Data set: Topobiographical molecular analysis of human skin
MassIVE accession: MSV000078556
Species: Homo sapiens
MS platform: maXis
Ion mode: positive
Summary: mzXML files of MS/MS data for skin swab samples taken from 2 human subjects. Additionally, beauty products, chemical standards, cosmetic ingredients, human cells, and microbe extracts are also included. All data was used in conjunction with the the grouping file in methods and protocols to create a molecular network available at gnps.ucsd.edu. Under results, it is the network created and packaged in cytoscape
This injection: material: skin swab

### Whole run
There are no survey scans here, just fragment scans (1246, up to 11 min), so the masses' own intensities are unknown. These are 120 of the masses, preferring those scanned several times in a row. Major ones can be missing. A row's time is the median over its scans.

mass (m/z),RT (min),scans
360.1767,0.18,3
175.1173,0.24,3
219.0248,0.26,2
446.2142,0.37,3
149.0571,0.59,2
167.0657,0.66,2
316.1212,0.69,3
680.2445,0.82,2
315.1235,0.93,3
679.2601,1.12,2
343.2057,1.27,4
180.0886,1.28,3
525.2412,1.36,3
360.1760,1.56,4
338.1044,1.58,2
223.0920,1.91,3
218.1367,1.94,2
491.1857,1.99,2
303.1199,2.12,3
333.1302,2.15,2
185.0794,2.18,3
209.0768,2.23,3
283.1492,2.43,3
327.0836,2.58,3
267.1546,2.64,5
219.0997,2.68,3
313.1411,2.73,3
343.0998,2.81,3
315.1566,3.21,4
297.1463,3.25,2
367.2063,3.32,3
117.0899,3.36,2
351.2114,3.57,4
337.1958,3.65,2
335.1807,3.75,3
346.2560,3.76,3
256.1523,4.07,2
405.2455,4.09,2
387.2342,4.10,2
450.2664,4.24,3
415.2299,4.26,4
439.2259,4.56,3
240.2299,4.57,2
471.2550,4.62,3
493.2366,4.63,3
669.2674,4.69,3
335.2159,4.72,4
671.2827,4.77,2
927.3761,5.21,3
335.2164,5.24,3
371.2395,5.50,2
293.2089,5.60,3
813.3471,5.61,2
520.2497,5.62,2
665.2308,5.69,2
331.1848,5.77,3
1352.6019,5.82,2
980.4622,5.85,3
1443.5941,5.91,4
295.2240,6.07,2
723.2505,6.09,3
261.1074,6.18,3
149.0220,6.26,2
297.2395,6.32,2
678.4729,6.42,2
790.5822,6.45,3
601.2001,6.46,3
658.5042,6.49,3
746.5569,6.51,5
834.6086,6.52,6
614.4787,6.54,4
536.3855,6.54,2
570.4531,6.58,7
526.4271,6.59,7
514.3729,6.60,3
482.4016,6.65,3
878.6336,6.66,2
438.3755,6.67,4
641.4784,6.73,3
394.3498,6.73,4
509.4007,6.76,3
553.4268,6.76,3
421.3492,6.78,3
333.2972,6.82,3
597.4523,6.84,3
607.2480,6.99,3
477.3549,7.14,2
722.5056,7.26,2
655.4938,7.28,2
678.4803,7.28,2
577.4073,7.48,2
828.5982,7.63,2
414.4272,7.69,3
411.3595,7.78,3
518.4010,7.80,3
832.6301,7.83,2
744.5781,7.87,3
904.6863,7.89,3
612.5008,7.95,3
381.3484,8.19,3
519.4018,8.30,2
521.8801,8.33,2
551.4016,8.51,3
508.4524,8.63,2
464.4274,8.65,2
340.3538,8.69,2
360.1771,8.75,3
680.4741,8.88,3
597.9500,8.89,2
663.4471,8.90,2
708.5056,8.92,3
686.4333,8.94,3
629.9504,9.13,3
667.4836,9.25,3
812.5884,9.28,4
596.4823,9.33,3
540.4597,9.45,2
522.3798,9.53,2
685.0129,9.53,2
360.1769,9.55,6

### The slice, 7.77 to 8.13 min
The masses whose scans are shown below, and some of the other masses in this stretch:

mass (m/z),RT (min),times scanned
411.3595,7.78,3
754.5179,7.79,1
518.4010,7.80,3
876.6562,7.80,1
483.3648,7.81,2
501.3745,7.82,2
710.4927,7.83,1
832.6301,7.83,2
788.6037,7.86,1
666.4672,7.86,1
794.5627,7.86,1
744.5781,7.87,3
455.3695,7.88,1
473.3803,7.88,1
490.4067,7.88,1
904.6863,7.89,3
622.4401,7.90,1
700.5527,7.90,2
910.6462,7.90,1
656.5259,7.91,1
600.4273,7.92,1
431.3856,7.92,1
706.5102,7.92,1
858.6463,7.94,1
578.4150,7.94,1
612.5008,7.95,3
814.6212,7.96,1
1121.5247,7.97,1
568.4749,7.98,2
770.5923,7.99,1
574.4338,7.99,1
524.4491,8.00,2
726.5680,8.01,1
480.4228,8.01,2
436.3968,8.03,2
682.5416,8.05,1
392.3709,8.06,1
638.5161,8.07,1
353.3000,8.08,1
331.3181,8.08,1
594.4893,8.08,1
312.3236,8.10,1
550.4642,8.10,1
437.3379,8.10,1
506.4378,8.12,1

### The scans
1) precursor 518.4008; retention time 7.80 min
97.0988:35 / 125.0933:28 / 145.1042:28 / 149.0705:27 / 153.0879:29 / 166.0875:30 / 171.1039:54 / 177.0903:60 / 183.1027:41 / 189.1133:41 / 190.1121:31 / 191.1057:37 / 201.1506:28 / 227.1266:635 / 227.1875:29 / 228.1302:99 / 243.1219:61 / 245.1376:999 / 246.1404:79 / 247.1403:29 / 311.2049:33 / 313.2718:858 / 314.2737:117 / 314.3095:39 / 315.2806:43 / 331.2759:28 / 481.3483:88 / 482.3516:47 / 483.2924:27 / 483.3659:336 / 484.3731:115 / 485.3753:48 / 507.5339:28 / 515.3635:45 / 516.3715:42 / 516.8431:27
Best ion formula, uncertain: C28H56NO7+.
Peak assignments:
- 483.3659 = C28H51O6+ (H2O + NH3 lost)
- 313.2718 = C19H37O3+
- 245.1376 = C12H21O5+
- 243.1219 = C12H19O5+
- 227.1266 = C12H19O4+
- 177.0903 = C11H13O2+

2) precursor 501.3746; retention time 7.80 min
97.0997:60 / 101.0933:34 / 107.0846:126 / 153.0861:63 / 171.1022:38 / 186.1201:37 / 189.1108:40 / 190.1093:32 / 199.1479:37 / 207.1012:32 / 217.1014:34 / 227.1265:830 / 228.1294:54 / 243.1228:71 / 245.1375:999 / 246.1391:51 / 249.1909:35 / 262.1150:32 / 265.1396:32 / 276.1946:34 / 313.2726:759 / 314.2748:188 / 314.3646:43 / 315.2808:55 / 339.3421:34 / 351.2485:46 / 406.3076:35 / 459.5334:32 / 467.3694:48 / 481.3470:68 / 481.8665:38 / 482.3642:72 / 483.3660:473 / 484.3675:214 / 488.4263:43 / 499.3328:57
Best ion formula, uncertain: C28H53O7+.
Peak assignments:
- 483.3660 = C28H51O6+ (H2O lost)
- 313.2726 = C19H37O3+ (C9H16O4 lost)
- 245.1375 = C12H21O5+
- 243.1228 = C12H19O5+
- 227.1265 = C12H19O4+
- 189.1108 = C9H17O4+
- 107.0846 = C8H11+
- 97.0997 = C7H13+

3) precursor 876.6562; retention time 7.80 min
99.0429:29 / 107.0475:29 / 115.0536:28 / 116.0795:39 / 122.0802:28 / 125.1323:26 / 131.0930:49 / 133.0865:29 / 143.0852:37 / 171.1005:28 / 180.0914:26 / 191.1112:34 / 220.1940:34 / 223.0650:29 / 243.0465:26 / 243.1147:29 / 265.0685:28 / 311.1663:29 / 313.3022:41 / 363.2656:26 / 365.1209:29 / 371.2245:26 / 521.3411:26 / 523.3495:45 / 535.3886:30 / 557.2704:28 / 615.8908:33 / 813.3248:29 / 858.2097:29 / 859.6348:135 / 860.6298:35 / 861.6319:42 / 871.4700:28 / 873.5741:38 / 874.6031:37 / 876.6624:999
Ion formula C44H94NO15+; adduct and structure open. A better scan would help confirm this.
Peak assignments:
- 876.6624 = C44H94NO15+ (precursor)
- 860.6298 = C43H90NO15+ (CH4 lost)
- 859.6348 = C44H91O15+ (NH3 lost)
- 371.2245 = C16H35O9+
- 363.2656 = C26H35O+
- 311.1663 = C13H27O8+
- 265.0685 = C13H13O6+
- 243.1147 = C19H15+
- 243.0465 = C10H11O7+
- 171.1005 = C9H15O3+
- 143.0852 = C11H11+
- 133.0865 = C6H13O3+
- 125.1323 = C9H17+
- 115.0536 = C9H7+
- 107.0475 = C7H7O+
- 99.0429 = C5H7O2+

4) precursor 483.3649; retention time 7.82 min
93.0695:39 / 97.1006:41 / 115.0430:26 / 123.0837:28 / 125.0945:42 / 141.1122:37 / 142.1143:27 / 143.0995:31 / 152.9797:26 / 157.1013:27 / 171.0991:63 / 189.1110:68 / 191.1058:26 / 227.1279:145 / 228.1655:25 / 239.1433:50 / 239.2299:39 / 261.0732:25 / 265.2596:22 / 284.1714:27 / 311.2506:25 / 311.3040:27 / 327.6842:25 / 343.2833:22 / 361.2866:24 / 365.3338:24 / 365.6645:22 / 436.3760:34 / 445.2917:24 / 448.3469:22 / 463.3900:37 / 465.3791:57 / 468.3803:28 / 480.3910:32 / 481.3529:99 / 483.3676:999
Ion formula C28H51O6+; adduct and structure open. May be an in-source fragment.

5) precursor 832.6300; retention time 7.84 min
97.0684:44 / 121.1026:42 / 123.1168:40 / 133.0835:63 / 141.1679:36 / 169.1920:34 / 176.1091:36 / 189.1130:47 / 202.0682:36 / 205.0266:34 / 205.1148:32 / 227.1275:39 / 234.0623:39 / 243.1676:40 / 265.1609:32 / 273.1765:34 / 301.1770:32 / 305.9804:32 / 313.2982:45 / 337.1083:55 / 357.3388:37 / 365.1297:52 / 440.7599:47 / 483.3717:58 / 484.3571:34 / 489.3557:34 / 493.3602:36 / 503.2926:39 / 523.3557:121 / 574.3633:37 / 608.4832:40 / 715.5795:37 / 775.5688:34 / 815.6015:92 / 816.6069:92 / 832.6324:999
Ion formula C42H90NO14+; adduct and structure open. A better scan would help confirm this.

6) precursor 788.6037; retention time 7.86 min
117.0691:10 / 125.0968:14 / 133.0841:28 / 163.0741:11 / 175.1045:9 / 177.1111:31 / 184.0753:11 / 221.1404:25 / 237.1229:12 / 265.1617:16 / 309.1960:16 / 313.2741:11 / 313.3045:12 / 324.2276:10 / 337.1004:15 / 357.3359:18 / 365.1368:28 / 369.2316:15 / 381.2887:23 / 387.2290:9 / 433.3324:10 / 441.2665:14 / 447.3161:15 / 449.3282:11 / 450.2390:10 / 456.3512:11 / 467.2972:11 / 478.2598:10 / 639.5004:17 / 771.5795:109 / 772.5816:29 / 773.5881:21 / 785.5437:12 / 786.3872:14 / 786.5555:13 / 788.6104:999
Ion formula C40H86NO13+; adduct and structure open. A better scan would help confirm this.
Peak assignments:
- 788.6104 = C40H86NO13+ (precursor)
- 771.5795 = C40H83O13+ (NH3 lost)
- 639.5004 = C34H71O10+ (C6H15NO3 lost)
- 357.3359 = C22H45O3+
- 313.2741 = C19H37O3+
- 265.1617 = C12H25O6+
- 184.0753 = C12H10NO+
- 177.1111 = C8H17O4+
- 163.0741 = C10H11O2+
- 133.0841 = C6H13O3+
- 125.0968 = C8H13O+
- 117.0691 = C9H9+

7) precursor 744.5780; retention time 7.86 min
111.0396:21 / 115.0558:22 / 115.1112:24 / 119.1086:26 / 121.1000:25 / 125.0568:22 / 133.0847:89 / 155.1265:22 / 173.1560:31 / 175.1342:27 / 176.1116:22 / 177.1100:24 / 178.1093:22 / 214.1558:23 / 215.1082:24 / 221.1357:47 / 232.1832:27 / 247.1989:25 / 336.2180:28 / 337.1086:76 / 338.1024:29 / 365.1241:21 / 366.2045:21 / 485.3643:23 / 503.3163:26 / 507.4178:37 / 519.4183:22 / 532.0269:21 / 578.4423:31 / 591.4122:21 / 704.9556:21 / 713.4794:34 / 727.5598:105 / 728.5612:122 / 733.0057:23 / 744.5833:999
Ion formula C38H82NO12+; adduct and structure open. A better scan would help confirm this.

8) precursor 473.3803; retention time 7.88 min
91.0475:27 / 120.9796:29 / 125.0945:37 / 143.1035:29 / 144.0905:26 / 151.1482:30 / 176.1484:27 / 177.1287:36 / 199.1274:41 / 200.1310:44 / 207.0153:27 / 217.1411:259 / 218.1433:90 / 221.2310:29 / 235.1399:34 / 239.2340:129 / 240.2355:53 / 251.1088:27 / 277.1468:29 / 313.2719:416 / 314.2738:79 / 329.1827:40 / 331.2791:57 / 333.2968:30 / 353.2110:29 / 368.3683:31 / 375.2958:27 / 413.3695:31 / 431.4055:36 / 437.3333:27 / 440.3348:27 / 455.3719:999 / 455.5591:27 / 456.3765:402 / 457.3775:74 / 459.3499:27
Best ion formula, uncertain: C27H53O6+.
Peak assignments:
- 455.3719 = C27H51O5+ (H2O lost)
- 331.2791 = C19H39O4+ (C8H14O2 lost)
- 313.2719 = C19H37O3+ (C8H16O3 lost)
- 239.2340 = C16H31O+
- 217.1411 = C11H21O4+

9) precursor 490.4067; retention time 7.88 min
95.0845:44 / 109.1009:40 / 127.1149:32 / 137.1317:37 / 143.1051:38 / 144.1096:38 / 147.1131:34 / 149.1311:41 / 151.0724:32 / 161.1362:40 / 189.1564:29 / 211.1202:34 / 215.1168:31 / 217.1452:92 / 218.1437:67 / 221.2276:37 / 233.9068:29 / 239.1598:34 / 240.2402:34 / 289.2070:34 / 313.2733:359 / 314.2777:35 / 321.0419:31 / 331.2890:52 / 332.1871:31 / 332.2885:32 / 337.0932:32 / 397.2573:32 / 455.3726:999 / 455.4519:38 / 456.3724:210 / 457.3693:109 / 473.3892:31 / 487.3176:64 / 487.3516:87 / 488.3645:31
Best ion formula, uncertain: C27H56NO6+.
Peak assignments:
- 455.3726 = C27H51O5+ (H2O + NH3 lost)
- 313.2733 = C19H37O3+ (C8H19NO3 lost)
- 149.1311 = C11H17+
- 95.0845 = C7H11+

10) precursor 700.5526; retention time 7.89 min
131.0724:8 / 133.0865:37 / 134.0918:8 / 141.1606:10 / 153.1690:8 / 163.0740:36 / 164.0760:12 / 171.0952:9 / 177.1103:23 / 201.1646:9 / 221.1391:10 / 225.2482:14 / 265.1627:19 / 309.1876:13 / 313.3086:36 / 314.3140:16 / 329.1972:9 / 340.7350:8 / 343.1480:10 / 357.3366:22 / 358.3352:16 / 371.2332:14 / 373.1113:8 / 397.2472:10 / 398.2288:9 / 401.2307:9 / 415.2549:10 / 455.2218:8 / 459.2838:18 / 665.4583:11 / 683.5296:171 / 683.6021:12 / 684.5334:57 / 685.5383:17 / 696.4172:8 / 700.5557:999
Tentatively CCCCCCCCCCCCCCCCOCCOCCOCCOCCOCCOCCOCCOCCOCCOCCO or a related isomer (C36H74O11, [M+NH4]+).
Ranked candidates for C36H74O11 [M+NH4]+:
- CCCCCCCCCCCCCCCCOCCOCCOCCOCCOCCOCCOCCOCCOCCOCCO: 41%
- none of these: 59%
Peak assignments:
- 700.5557 = C36H78NO11+ (precursor)
- 683.5296 = C36H75O11+ (NH3 lost)
- 415.2549 = C18H39O10+
- 357.3366 = C22H45O3+
- 313.3086 = C20H41O2+
- 309.1876 = C14H29O7+
- 265.1627 = C12H25O6+
- 221.1391 = C10H21O5+
- 201.1646 = C15H21+
- 177.1103 = C8H17O4+
- 163.0740 = C10H11O2+
- 133.0865 = C6H13O3+

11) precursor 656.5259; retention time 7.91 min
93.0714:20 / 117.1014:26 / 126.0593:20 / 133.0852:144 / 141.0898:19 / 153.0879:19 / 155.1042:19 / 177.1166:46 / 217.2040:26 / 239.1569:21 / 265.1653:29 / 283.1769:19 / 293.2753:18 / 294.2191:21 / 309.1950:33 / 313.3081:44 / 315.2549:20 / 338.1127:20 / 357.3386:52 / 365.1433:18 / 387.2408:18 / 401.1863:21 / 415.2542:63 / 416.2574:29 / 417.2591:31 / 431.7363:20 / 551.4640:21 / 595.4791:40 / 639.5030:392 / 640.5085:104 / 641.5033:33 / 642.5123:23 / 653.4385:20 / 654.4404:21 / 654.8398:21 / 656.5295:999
Best ion formula, uncertain: C34H74NO10+. Another ion of the same compound would help confirm this.
Peak assignments:
- 639.5030 = C34H71O10+ (NH3 lost)
- 595.4791 = C32H67O9+ (C2H7NO lost)
- 415.2542 = C18H39O10+
- 313.3081 = C20H41O2+
- 294.2191 = C21H28N+
- 155.1042 = C9H15O2+
- 141.0898 = C8H13O2+

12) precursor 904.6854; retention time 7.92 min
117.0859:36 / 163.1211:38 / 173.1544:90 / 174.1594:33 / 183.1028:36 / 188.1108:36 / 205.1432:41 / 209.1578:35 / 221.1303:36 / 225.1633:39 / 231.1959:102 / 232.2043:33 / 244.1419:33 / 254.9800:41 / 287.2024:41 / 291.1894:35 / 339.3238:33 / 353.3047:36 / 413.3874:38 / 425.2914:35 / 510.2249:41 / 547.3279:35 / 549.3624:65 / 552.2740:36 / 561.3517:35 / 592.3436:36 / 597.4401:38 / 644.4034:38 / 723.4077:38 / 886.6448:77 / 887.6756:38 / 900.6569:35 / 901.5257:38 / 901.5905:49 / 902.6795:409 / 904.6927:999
Best ion formula, uncertain: C46H98NO15+. Another ion of the same compound would help confirm this.

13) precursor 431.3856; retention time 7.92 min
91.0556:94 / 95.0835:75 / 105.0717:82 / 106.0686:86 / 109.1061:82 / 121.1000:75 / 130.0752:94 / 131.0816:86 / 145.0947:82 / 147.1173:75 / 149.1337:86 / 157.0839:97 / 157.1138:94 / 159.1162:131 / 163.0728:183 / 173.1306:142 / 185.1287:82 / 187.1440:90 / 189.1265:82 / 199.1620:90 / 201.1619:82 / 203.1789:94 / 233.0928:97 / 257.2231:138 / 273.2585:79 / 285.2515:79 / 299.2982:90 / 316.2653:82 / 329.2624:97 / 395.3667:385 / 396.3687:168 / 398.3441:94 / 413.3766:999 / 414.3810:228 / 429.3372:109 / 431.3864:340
Best ion formula, uncertain: C29H51O2+. A better scan would help confirm this.
Peak assignments:
- 431.3864 = C29H51O2+ (precursor)
- 413.3766 = C29H49O+ (H2O lost)
- 395.3667 = C29H47+ (2 H2O lost)
- 273.2585 = C20H33+ (C9H18O2 lost)
- 257.2231 = C19H29+ (C10H22O2 lost)
- 203.1789 = C15H23+
- 201.1619 = C15H21+
- 189.1265 = C13H17O+
- 173.1306 = C13H17+
- 163.0728 = C10H11O2+
- 159.1162 = C12H15+
- 147.1173 = C11H15+
- 121.1000 = C9H13+
- 95.0835 = C7H11+

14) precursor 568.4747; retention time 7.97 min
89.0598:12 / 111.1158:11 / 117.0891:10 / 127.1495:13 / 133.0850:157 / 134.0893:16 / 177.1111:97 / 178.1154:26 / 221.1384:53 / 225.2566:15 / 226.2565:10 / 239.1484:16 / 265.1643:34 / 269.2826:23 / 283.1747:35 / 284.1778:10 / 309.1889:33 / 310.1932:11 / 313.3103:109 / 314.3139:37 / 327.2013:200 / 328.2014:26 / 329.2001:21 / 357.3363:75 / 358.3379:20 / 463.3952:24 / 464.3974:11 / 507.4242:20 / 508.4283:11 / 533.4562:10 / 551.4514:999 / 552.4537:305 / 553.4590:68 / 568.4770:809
Tentatively CCCCCCCCCCCCCCCCOCCOCCOCCOCCOCCOCCOCCO or a related isomer (C30H62O8, [M+NH4]+).
Peak assignments:
- 568.4770 = C30H66NO8+ (precursor)
- 551.4514 = C30H63O8+ (NH3 lost)
- 327.2013 = C14H31O8+

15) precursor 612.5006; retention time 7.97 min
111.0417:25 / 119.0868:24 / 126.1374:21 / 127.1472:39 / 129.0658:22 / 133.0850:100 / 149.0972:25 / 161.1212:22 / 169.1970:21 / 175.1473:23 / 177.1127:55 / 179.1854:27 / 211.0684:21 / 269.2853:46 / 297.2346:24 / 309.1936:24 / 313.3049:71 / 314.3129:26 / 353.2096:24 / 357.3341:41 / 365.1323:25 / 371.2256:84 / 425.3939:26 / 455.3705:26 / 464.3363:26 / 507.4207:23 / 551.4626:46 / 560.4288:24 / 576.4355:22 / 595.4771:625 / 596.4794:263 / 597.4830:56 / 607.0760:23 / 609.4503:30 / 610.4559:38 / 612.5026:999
Tentatively CCCCCCCCCCCCCCCCOCCOCCOCCOCCOCCOCCOCCOCCO or a related isomer (C32H66O9, [M+NH4]+).
Peak assignments:
- 612.5026 = C32H70NO9+ (precursor)
- 595.4771 = C32H67O9+ (NH3 lost)
- 371.2256 = C16H35O9+
- 313.3049 = C20H41O2+
- 269.2853 = C18H37O+
- 127.1472 = C9H19+
- 111.0417 = C6H7O2+

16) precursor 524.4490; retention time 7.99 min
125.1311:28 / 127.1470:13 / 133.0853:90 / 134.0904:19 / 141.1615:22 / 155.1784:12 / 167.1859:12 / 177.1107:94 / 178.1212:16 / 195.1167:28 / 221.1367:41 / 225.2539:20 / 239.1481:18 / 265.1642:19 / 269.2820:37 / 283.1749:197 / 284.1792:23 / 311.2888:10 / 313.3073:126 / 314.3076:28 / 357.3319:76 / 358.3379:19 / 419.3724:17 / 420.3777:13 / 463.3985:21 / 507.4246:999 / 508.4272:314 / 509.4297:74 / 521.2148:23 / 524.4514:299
Tentatively CCCCCCCCCCCCCCCCOCCOCCOCCOCCOCCOCCO or a related isomer (C28H58O7, [M+NH4]+).
Peak assignments:
- 524.4514 = C28H62NO7+ (precursor)
- 507.4246 = C28H59O7+ (NH3 lost)
- 283.1749 = C12H27O7+

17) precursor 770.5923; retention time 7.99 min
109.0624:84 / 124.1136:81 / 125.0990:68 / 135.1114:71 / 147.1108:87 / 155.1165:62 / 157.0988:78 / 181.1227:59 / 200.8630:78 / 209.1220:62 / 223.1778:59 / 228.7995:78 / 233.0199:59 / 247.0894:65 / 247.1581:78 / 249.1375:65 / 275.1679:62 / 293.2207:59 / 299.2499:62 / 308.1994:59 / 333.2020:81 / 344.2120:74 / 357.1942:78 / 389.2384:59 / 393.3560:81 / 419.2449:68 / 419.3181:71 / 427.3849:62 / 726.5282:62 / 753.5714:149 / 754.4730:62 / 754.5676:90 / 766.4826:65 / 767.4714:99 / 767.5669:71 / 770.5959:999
Best ion formula, uncertain: C40H84NO12+. A better scan would help confirm this.

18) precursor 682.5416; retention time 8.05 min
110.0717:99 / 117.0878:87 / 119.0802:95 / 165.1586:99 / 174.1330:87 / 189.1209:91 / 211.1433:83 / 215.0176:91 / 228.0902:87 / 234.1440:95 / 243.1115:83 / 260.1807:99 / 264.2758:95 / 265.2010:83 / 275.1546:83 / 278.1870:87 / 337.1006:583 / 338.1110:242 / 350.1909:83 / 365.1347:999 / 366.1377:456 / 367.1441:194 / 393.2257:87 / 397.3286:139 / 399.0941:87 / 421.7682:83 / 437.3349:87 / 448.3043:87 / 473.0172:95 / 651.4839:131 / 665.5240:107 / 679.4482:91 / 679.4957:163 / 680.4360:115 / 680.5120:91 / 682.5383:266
Best ion formula, uncertain: C36H76NO10+. Another ion of the same compound would help confirm this.

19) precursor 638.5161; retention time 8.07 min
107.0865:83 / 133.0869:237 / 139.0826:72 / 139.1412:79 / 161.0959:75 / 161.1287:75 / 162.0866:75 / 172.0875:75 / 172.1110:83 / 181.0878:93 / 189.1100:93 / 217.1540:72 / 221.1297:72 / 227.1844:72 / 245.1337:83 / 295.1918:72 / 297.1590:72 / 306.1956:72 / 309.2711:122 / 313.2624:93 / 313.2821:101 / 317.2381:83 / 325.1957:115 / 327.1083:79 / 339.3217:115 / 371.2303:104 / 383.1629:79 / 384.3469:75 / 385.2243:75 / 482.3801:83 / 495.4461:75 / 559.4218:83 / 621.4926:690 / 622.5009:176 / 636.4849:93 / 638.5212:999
Likely formula C34H68O9 ([M+NH4]+, ion C34H72NO9+). A better scan would help confirm this.
Ranked candidates for C34H68O9 [M+NH4]+:
- CCCCCCCCC=CCCCCCCCCOCCOCCOCCOCCOCCOCCOCCOCCO: 29%
- none of these: 71%
Peak assignments:
- 638.5212 = C34H72NO9+ (precursor)
- 621.4926 = C34H69O9+ (NH3 lost)
- 339.3217 = C22H43O2+
- 221.1297 = C17H17+
- 189.1100 = C9H17O4+
- 172.1110 = C12H14N+
- 161.0959 = C11H13O+
- 107.0865 = C8H11+

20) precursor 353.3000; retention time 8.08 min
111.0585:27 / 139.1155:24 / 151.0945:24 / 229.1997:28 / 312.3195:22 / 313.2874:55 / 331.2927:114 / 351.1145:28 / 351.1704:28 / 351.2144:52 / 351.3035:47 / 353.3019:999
Ion formula C20H42NaO3+; adduct and structure open. Another ion of the same compound would help confirm this.

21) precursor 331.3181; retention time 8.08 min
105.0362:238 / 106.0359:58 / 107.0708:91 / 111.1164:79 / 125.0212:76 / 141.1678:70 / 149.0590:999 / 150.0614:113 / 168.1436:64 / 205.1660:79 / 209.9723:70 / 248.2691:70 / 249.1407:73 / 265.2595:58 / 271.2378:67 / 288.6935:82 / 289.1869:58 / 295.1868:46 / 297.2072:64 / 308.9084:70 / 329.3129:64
Best ion formula, uncertain: C20H43O3+. A better scan would help confirm this.

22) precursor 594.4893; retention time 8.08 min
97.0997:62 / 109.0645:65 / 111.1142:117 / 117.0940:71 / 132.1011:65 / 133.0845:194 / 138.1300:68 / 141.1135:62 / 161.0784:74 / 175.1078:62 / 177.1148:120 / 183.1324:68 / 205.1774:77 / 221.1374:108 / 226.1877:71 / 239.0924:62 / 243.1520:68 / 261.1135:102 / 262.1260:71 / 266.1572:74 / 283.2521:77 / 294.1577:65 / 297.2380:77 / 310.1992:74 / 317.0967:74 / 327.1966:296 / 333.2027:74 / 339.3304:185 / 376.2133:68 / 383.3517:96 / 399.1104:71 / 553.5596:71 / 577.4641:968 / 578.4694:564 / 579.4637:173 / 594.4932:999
Best ion formula, uncertain: C32H68NO8+. A better scan would help confirm this.
Ranked candidates for C32H64O8 [M+NH4]+:
- CCCCCCCCC=CCCCCCCCCOCCOCCOCCOCCOCCOCCOCCO: 34%
- none of these: 66%
Peak assignments:
- 594.4932 = C32H68NO8+ (precursor)
- 577.4641 = C32H65O8+ (NH3 lost)
- 327.1966 = C14H31O8+
- 310.1992 = C17H28NO4+
- 297.2380 = C18H33O3+
- 266.1572 = C11H24NO6+
- 262.1260 = C11H20NO6+
- 205.1774 = C11H25O3+
- 161.0784 = C7H13O4+
- 109.0645 = C7H9O+
- 97.0997 = C7H13+

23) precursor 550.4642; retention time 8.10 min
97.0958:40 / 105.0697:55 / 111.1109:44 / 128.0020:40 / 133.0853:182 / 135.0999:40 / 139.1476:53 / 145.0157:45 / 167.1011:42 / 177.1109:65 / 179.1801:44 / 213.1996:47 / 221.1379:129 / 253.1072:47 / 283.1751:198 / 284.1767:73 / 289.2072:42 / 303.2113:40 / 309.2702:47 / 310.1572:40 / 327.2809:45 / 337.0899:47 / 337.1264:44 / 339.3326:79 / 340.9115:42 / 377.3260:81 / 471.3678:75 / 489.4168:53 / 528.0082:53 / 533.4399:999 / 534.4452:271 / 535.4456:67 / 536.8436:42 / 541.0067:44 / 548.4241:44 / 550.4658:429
Likely formula C30H60O7 ([M+NH4]+, ion C30H64NO7+).
Ranked candidates for C30H60O7 [M+NH4]+:
- CCCCCCCCC=CCCCCCCCCOCCOCCOCCOCCOCCOCCO: 54%
- none of these: 46%
Peak assignments:
- 550.4658 = C30H64NO7+ (precursor)
- 533.4399 = C30H61O7+ (NH3 lost)
- 489.4168 = C28H57O6+ (C2H7NO lost)
- 377.3260 = C21H45O5+ (C9H19NO2 lost)
- 283.1751 = C12H27O7+
- 179.1801 = C13H23+
- 139.1476 = C10H19+
- 105.0697 = C8H9+

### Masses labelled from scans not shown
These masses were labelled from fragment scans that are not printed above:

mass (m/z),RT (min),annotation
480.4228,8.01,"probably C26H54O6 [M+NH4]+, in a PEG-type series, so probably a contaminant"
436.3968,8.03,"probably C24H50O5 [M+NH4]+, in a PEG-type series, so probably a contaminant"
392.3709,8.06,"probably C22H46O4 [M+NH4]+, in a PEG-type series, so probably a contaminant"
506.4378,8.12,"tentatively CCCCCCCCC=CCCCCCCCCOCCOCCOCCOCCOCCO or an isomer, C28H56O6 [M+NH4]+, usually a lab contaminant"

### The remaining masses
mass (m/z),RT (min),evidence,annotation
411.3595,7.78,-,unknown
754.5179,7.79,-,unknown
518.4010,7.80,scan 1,tentatively C28H56NO7+
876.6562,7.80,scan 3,"probably C44H94NO15+, in a PEG-type series, so probably a contaminant"
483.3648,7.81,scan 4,probably C28H51O6+
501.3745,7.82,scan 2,tentatively C28H53O7+
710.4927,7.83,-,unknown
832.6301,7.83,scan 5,"probably C42H90NO14+, in a PEG-type series, so probably a contaminant"
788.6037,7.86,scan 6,"probably C40H86NO13+, in a PEG-type series, so probably a contaminant"
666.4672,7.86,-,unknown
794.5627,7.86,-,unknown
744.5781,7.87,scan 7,"probably C38H82NO12+, in a PEG-type series, so probably a contaminant"
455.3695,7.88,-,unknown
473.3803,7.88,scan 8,tentatively C27H53O6+
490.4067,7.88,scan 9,tentatively C27H56NO6+
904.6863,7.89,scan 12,tentatively C46H98NO15+
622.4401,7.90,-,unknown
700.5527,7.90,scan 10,"tentatively CCCCCCCCCCCCCCCCOCCOCCOCCOCCOCCOCCOCCOCCOCCOCCO or an isomer, C36H74O11 [M+NH4]+, usually a lab contaminant"
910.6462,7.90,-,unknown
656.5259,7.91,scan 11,"tentatively C34H74NO10+, in a PEG-type series, so probably a contaminant"
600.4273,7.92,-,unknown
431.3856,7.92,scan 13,tentatively C29H51O2+
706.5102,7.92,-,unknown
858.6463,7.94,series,"probably a PEG-type polymer or detergent, in a series 44.026 Da apart in neutral mass"
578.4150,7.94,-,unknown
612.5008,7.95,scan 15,"tentatively CCCCCCCCCCCCCCCCOCCOCCOCCOCCOCCOCCOCCOCCO or an isomer, C32H66O9 [M+NH4]+, usually a lab contaminant"
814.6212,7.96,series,"probably a PEG-type polymer or detergent, in a series 44.026 Da apart in neutral mass"
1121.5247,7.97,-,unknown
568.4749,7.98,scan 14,"tentatively CCCCCCCCCCCCCCCCOCCOCCOCCOCCOCCOCCOCCO or an isomer, C30H62O8 [M+NH4]+, usually a lab contaminant"
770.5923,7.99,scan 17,"tentatively C40H84NO12+, in a PEG-type series, so probably a contaminant"
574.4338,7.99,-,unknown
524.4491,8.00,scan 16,"tentatively CCCCCCCCCCCCCCCCOCCOCCOCCOCCOCCOCCO or an isomer, C28H58O7 [M+NH4]+, usually a lab contaminant"
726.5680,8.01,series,"probably a PEG-type polymer or detergent, in a series 44.026 Da apart in neutral mass"
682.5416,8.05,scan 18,"tentatively C36H76NO10+, in a PEG-type series, so probably a contaminant"
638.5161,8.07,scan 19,"probably C34H68O9 [M+NH4]+, in a PEG-type series, so probably a contaminant"
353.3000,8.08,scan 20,probably C20H42NaO3+
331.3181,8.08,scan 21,tentatively C20H43O3+
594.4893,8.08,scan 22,"tentatively C32H68NO8+, in a PEG-type series, so probably a contaminant"
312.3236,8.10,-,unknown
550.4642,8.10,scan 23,"probably C30H60O7 [M+NH4]+, in a PEG-type series, so probably a contaminant"
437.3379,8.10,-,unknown